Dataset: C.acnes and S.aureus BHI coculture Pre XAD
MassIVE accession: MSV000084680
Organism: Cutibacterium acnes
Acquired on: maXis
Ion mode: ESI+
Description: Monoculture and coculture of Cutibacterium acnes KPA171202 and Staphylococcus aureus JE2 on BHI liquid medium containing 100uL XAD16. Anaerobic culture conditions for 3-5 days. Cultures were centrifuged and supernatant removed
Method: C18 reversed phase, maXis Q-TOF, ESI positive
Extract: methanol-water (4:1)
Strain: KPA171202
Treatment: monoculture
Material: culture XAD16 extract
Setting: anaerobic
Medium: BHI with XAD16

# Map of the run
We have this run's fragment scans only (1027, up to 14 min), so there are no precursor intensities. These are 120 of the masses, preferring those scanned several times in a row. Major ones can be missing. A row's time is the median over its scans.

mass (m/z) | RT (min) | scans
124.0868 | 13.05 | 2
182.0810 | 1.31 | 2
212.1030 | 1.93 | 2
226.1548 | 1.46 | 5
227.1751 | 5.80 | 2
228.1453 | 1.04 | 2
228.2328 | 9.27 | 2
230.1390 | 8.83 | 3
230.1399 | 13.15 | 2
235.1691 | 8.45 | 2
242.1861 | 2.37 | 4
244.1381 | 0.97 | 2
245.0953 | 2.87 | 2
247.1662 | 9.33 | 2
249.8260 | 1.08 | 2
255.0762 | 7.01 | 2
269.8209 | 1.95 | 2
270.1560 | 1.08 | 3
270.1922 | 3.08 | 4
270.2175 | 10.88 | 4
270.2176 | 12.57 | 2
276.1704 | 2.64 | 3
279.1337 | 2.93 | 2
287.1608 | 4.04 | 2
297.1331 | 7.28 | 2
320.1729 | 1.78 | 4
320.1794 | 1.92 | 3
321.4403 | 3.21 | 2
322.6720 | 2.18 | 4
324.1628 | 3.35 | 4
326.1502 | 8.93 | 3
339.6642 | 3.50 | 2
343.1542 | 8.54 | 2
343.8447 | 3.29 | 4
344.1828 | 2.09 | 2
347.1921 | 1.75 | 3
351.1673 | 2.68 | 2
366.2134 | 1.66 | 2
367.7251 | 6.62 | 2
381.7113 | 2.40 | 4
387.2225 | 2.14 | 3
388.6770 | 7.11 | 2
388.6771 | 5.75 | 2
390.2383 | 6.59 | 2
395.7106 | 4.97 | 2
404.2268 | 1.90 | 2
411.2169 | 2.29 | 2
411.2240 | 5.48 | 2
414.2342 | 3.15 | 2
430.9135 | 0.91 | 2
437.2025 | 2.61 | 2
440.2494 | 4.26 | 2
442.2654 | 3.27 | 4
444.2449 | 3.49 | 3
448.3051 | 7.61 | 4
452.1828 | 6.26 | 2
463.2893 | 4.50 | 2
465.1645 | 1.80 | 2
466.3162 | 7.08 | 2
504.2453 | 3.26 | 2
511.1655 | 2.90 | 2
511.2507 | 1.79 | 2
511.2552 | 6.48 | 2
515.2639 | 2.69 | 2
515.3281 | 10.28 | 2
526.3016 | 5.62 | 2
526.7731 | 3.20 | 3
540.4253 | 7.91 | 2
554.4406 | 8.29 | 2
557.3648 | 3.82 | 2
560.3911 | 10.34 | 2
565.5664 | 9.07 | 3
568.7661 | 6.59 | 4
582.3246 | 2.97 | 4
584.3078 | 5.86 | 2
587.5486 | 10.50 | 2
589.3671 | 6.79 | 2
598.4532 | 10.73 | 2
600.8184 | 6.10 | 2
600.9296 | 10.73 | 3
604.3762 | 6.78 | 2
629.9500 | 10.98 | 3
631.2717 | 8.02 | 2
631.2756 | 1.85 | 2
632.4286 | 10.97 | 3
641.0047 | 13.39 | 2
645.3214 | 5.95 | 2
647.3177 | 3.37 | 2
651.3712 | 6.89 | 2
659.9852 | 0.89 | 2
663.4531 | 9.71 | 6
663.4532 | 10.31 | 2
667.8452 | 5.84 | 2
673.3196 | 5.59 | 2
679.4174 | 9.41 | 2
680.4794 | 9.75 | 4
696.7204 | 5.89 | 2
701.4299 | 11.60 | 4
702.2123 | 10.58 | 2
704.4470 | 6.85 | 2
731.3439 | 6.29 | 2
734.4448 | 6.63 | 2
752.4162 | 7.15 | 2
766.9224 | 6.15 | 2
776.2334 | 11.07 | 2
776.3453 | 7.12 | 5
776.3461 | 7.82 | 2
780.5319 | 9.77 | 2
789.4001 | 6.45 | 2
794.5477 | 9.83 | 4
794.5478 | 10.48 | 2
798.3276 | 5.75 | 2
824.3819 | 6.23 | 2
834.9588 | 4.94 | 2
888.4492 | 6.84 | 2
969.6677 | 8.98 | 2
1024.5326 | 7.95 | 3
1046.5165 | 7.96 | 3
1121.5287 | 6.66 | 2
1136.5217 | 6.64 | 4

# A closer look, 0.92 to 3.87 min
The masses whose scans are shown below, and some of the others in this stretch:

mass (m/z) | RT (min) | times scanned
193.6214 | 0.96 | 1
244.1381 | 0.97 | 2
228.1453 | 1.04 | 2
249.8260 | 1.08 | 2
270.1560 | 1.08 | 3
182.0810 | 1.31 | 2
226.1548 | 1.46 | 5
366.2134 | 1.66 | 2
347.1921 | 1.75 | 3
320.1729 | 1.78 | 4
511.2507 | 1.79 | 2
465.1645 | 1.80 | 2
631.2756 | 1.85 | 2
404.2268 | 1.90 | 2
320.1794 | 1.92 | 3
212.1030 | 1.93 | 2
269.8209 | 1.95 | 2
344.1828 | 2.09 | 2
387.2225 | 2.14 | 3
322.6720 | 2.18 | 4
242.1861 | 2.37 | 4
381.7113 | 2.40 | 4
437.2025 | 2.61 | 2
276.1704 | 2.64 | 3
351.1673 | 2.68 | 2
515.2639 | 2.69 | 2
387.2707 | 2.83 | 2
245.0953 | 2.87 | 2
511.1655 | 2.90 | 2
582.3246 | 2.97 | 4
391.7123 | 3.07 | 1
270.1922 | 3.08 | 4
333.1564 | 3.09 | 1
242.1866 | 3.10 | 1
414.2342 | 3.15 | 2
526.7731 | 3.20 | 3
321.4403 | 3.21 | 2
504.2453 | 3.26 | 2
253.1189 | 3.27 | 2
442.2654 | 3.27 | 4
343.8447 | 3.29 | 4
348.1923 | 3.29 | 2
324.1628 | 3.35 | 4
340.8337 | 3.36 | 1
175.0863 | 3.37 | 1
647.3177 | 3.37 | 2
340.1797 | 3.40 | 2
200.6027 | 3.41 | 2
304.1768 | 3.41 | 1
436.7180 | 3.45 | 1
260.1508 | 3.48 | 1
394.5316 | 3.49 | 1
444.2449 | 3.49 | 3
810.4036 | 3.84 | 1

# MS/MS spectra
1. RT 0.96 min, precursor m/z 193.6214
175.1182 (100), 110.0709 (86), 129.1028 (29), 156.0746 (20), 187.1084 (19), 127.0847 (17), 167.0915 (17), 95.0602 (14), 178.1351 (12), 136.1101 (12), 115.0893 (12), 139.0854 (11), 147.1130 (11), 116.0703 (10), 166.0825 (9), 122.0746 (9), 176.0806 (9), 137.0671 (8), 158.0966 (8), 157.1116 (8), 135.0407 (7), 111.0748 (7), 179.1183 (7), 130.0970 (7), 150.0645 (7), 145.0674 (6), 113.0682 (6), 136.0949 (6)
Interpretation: Unassigned.

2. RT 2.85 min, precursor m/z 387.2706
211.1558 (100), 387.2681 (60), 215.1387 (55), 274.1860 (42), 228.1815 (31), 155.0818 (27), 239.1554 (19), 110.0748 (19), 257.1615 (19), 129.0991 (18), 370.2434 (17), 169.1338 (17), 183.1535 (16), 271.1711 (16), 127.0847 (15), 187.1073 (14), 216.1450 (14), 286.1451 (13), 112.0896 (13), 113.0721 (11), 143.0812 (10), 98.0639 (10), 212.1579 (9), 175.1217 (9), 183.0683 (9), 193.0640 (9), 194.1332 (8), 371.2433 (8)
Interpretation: Losses from the precursor: NH3 to 370.2434. By mass alone: 169.1338 C9H17N2O+, 155.0818 C7H11N2O2+, 143.0812 C6H11N2O2+.

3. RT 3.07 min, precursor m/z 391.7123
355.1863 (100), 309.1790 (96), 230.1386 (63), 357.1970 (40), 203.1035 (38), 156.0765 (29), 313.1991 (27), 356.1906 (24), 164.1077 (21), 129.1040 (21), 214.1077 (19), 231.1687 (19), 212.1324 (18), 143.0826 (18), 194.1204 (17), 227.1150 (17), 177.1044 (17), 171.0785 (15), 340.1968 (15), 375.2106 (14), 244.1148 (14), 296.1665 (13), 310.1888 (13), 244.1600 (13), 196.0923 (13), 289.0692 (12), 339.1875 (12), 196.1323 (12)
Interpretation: By mass alone: 164.1077 C10H14NO+, 156.0765 C6H10N3O2+.

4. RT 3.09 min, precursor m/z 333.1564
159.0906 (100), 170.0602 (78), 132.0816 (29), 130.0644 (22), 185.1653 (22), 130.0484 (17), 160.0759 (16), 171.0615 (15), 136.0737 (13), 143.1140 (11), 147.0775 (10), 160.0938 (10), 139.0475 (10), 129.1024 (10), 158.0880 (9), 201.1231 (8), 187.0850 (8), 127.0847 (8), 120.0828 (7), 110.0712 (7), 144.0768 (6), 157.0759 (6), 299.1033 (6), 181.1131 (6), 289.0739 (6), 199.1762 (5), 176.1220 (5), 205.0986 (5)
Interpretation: Ion formula probably C16H21N4O4+. A better scan would help confirm this. Estimated probability 0.71.
Ranked candidates for C16H20N4O4 [M+H]+: tryptophylglutamine, NC(=O)CCC(NC(=O)C(N)Cc1c[nH]c2ccccc12)C(=O)O, p=19%; something else, p=81%
Annotated peaks: m/z 110.0712 C5H8N3+; m/z 129.1024 C6H13N2O+; m/z 130.0644 C9H8N+; m/z 132.0816 C9H10N+; m/z 144.0768 C5H10N3O2+; m/z 157.0759 C10H9N2+; m/z 160.0759 C10H10NO+; m/z 170.0602 C11H8NO+; m/z 201.1231 C9H17N2O3+

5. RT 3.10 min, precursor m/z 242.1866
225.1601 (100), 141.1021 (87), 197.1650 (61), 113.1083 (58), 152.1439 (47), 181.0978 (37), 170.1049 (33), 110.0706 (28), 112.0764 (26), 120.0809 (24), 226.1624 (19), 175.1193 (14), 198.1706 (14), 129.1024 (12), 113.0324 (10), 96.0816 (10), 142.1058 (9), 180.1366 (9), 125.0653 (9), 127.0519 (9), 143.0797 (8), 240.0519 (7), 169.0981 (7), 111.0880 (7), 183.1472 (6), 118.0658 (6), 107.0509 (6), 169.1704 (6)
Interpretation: Likely formula C12H23N3O2 ([M+H]+, ion C12H24N3O2+). Estimated probability 0.83.
Ranked candidates for C12H23N3O2 [M+H]+: 3-(4-aminobutyl)-6-(2-methylpropyl)piperazine-2,5-dione, CC(C)CC1NC(=O)C(CCCCN)NC1=O, p=25%; 3-(4-aminobutyl)-6-[(2S)-butan-2-yl]piperazine-2,5-dione, CCC(C)C1NC(=O)C(CCCCN)NC1=O (in silico), p=6%; something else, p=69%
Annotated peaks: m/z 96.0816 C6H10N+; m/z 110.0706 C5H8N3+; m/z 112.0764 C6H10NO+; m/z 113.1083 C6H13N2+; m/z 118.0658 C8H8N+; m/z 120.0809 C8H10N+; m/z 129.1024 C6H13N2O+; m/z 141.1021 C7H13N2O+; m/z 152.1439 C10H18N+ (loss of C2H6N2O2); m/z 169.0981 C8H13N2O2+ (loss of C4H11N); m/z 169.1704 C10H21N2+ (loss of C2H3NO2); m/z 197.1650 C11H21N2O+ (loss of CH3NO); m/z 225.1601 C12H21N2O2+ (loss of NH3)

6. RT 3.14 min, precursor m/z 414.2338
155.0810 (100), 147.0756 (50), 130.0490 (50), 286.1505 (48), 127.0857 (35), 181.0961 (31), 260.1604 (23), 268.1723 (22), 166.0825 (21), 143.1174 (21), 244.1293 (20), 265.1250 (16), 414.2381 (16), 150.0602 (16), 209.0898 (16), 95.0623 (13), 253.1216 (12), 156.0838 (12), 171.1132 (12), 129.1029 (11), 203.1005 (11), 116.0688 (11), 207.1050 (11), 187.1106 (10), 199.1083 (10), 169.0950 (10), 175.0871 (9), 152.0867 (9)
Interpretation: Ion formula probably C18H32N5O6+. Estimated probability 0.59.
Ranked candidates for C18H31N5O6 [M+H]+: CC(C)CC(NC(=O)CNC(=O)C1CCCN1)C(=O)NC(CCC(N)=O)C(=O)O, p=15%; CCC(C)C(NC(=O)CNC(=O)C1CCCN1)C(=O)NC(CCC(N)=O)C(=O)O (in silico), p=3%; something else, p=82%
Annotated peaks: m/z 127.0857 C6H11N2O+; m/z 129.1029 C6H13N2O+; m/z 143.1174 C7H15N2O+; m/z 147.0756 C5H11N2O3+; m/z 155.0810 C7H11N2O2+; m/z 166.0825 C4H12N3O4+; m/z 171.1132 C8H15N2O2+; m/z 175.0871 C10H11N2O+; m/z 181.0961 C7H11N5O+•; m/z 187.1106 C11H13N3+•; m/z 199.1083 C9H15N2O3+; m/z 207.1050 C15H13N+•; m/z 244.1293 C10H18N3O4+; m/z 260.1604 C11H22N3O4+; m/z 286.1505 C11H20N5O4+; m/z 414.2381 precursor

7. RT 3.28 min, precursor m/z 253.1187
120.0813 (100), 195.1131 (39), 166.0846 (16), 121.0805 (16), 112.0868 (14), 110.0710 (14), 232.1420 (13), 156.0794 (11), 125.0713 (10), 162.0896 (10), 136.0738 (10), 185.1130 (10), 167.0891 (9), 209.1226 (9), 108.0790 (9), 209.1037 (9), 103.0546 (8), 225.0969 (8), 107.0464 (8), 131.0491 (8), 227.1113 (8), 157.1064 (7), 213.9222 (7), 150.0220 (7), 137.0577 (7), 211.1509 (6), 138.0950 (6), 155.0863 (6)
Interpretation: Likely formula C12H16N2O4 ([M+H]+, ion C12H17N2O4+). A better scan would help confirm this. Estimated probability 0.90.
Annotated peaks: m/z 103.0546 C8H7+; m/z 120.0813 C8H10N+; m/z 125.0713 C6H9N2O+; m/z 131.0491 C9H7O+; m/z 195.1131 C10H15N2O2+ (loss of C2H2O2)

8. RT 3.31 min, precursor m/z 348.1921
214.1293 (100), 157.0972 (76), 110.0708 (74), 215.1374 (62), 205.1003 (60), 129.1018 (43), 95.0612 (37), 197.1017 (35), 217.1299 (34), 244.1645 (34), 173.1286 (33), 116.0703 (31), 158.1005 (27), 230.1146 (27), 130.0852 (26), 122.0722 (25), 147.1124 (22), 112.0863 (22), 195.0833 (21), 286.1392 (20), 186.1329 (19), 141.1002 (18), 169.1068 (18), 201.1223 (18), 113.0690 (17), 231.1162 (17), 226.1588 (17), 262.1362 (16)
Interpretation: By mass alone: 173.1286 C8H17N2O2+, 157.0972 C7H13N2O2+, 147.1124 C6H15N2O2+, 116.0703 C5H10NO2+, 112.0863 C5H10N3+, 110.0708 C5H8N3+. Often a marker: 110.0708 (histidine immonium); isomers are possible.

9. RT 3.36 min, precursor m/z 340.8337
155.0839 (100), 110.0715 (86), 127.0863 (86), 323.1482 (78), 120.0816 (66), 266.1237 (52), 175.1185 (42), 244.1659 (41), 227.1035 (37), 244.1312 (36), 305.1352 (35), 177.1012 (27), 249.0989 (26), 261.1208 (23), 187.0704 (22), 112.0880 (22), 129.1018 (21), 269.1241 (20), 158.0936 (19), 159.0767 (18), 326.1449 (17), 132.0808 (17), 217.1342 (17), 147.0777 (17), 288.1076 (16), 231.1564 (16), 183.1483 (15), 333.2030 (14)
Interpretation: By mass alone: 132.0808 C9H10N+, 110.0715 C5H8N3+. Often a marker: 110.0715 (histidine immonium); isomers are possible.

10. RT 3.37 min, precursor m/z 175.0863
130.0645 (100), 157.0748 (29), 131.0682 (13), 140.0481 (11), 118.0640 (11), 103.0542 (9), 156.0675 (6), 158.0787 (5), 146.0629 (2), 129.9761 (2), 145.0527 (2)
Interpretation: Likely formula C10H10N2O ([M+H]+, ion C10H11N2O+). A better scan would help confirm this. Estimated probability 0.92.
Ranked candidates for C10H10N2O [M+H]+: 2-amino-1-(1H-indol-3-yl)ethanone, NCC(=O)c1c[nH]c2ccccc12, p=31%; something else, p=69%
Annotated peaks: m/z 103.0542 C8H7+ (loss of C2H4N2O); m/z 130.0645 C9H8N+ (loss of CH3NO)

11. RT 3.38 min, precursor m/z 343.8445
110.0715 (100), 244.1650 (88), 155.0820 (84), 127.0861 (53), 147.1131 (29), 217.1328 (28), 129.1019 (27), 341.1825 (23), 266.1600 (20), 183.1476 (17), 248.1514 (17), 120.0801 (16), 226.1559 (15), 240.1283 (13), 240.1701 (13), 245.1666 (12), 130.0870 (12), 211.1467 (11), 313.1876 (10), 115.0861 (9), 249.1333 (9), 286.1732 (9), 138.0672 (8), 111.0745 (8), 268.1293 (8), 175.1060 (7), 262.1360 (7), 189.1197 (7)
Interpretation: By mass alone: 130.0870 C6H12NO2+, 120.0801 C8H10N+, 115.0861 C5H11N2O+, 110.0715 C5H8N3+. Often a marker: 120.0801 (phenylalanine immonium), 110.0715 (histidine immonium); isomers are possible.

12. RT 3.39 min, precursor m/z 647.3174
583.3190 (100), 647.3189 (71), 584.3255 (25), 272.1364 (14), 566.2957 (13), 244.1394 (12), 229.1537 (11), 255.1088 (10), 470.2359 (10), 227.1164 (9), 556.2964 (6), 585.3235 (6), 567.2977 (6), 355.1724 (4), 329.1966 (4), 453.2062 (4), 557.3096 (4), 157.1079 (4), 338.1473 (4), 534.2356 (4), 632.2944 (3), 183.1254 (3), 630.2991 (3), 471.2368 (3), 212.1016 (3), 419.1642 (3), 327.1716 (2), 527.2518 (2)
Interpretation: Ion formula probably C26H47N8O9S+. Estimated probability 0.87.
Annotated peaks: m/z 255.1088 C10H15N4O4+; m/z 470.2359 C19H32N7O7+; m/z 583.3190 C25H43N8O8+ (loss of CH4OS); m/z 584.3255 C25H44N8O8+•; m/z 647.3189 precursor

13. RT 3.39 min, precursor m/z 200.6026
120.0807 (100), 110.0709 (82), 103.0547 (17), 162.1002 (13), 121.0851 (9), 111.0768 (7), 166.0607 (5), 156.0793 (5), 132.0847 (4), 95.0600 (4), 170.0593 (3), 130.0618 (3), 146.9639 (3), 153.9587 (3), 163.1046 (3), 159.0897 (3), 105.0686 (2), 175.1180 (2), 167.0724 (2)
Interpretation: Not annotated.

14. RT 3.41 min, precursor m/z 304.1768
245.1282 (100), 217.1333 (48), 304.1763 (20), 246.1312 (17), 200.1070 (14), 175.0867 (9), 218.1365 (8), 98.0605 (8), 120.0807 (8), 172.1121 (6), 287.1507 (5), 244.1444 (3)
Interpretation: [M+H]+ of C15H21N5O2; probably N=C(N)NCCCC1NC(=O)C(Cc2ccccc2)NC1=O or a near isomer. Estimated probability 0.75. Likely class: Carboxylic acids and derivatives.
Annotated peaks: m/z 98.0605 C5H8NO+; m/z 120.0807 C8H10N+; m/z 172.1121 C12H14N+; m/z 175.0867 C10H11N2O+; m/z 200.1070 C13H14NO+; m/z 217.1333 C13H17N2O+ (loss of C2H5N3O); m/z 245.1282 C14H17N2O2+ (loss of CH5N3); m/z 287.1507 C15H19N4O2+ (loss of NH3); m/z 304.1763 precursor

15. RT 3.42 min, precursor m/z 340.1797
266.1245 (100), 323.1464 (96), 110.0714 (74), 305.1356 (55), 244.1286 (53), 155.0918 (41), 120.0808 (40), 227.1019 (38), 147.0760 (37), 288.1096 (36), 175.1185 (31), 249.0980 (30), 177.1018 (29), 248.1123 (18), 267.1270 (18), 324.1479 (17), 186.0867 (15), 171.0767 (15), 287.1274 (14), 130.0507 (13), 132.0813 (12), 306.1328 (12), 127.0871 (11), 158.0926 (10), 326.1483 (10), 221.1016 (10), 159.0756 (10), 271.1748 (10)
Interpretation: By mass alone: 158.0926 C6H12N3O2+, 132.0813 C9H10N+, 127.0871 C6H11N2O+, 120.0808 C8H10N+, 110.0714 C5H8N3+. Often a marker: 120.0808 (phenylalanine immonium), 110.0714 (histidine immonium); isomers are possible.

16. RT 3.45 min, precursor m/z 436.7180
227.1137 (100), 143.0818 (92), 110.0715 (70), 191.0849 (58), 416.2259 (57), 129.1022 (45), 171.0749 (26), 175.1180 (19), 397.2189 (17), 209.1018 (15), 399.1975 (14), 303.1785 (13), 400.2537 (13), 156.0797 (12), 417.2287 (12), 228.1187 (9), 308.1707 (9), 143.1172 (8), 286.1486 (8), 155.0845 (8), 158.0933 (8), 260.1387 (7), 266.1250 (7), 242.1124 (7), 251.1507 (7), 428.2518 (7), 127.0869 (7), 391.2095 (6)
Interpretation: By mass alone: 143.0818 C6H11N2O2+, 129.1022 C6H13N2O+, 127.0869 C6H11N2O+, 110.0715 C5H8N3+. Often a marker: 110.0715 (histidine immonium); isomers are possible.

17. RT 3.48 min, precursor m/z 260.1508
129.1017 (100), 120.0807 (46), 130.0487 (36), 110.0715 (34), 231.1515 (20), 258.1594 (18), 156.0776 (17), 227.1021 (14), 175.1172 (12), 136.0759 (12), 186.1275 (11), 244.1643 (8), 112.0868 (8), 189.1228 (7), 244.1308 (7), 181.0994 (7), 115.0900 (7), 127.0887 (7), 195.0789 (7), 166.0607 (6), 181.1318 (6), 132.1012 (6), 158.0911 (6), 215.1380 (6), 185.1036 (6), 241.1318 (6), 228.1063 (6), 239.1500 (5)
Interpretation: By mass alone: 112.0868 C5H10N3+, 110.0715 C5H8N3+. Often a marker: 110.0715 (histidine immonium); isomers are possible.

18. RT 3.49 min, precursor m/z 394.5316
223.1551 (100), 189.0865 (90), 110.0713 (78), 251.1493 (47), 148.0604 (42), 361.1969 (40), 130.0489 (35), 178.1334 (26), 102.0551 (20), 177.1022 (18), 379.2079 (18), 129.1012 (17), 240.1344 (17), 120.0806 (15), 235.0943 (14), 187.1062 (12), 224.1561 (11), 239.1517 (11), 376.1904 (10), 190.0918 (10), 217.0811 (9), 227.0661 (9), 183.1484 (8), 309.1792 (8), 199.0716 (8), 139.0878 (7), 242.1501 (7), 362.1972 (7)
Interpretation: By mass alone: 120.0806 C8H10N+, 110.0713 C5H8N3+, 102.0551 C4H8NO2+. Often a marker: 110.0713 (histidine immonium); isomers are possible.

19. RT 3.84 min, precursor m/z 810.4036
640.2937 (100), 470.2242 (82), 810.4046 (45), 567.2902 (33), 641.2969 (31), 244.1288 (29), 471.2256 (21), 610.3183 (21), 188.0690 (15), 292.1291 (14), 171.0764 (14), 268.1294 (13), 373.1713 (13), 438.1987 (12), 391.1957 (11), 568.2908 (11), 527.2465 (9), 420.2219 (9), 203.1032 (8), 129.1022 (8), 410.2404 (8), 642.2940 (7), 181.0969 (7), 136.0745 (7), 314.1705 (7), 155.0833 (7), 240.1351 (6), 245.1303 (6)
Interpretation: By mass alone: 171.0764 C7H11N2O3+, 129.1022 C6H13N2O+.

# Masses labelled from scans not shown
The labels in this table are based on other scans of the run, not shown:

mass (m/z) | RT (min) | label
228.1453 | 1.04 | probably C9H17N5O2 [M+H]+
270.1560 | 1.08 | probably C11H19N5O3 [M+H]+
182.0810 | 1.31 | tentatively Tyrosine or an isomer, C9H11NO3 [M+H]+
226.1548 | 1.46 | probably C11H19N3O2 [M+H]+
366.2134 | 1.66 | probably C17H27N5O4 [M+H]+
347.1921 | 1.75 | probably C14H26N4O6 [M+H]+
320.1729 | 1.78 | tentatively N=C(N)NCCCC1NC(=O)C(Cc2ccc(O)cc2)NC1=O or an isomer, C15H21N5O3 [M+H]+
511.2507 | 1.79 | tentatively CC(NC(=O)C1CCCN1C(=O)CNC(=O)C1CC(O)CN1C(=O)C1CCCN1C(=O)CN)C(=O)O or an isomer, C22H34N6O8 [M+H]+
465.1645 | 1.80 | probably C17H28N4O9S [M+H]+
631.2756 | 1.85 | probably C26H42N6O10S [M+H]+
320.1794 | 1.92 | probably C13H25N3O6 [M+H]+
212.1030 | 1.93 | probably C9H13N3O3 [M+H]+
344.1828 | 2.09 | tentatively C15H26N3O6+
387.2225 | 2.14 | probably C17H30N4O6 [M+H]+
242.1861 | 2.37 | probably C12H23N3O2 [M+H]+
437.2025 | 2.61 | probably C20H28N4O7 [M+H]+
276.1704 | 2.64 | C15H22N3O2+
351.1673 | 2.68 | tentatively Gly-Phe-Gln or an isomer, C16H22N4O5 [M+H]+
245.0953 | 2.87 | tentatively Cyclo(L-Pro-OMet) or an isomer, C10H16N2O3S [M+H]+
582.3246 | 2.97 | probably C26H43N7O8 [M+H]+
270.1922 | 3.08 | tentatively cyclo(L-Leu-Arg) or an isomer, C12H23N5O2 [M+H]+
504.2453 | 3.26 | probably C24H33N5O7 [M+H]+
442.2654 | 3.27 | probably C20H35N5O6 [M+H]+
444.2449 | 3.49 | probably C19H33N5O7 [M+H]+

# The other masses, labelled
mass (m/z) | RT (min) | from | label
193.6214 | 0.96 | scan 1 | unlabelled
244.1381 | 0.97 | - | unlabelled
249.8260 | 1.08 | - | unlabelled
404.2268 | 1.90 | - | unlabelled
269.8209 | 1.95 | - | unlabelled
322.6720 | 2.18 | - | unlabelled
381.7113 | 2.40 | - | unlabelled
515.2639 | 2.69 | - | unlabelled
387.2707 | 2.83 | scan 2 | unlabelled
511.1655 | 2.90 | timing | probably [2M+Na]+ of the molecule that gives 245.0953 (tentatively Cyclo(L-Pro-OMet) or an isomer)
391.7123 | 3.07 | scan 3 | unlabelled
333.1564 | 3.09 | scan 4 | tentatively C16H21N4O4+
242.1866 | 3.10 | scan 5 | probably C12H23N3O2 [M+H]+
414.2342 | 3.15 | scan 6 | tentatively C18H32N5O6+
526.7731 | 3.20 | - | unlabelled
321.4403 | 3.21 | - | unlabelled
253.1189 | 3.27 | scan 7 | probably C12H16N2O4 [M+H]+
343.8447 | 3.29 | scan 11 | unlabelled
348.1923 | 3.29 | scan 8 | unlabelled
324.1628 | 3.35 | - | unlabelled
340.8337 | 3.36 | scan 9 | unlabelled
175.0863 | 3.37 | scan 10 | probably C10H10N2O [M+H]+
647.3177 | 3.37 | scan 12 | tentatively C26H47N8O9S+
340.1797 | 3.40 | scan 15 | unlabelled
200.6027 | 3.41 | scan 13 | unlabelled
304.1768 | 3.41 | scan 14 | likely N=C(N)NCCCC1NC(=O)C(Cc2ccccc2)NC1=O or an isomer, C15H21N5O2 [M+H]+
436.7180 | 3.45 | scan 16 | unlabelled
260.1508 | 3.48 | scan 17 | unlabelled
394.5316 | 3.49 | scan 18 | unlabelled
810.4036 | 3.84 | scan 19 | unlabelled

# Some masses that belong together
- At 2.87 min, 2 masses probably come from one molecule, tentatively Cyclo(L-Pro-OMet) or an isomer (C10H16N2O3S): 245.0953 [M+H]+ and 511.1655 [2M+Na]+.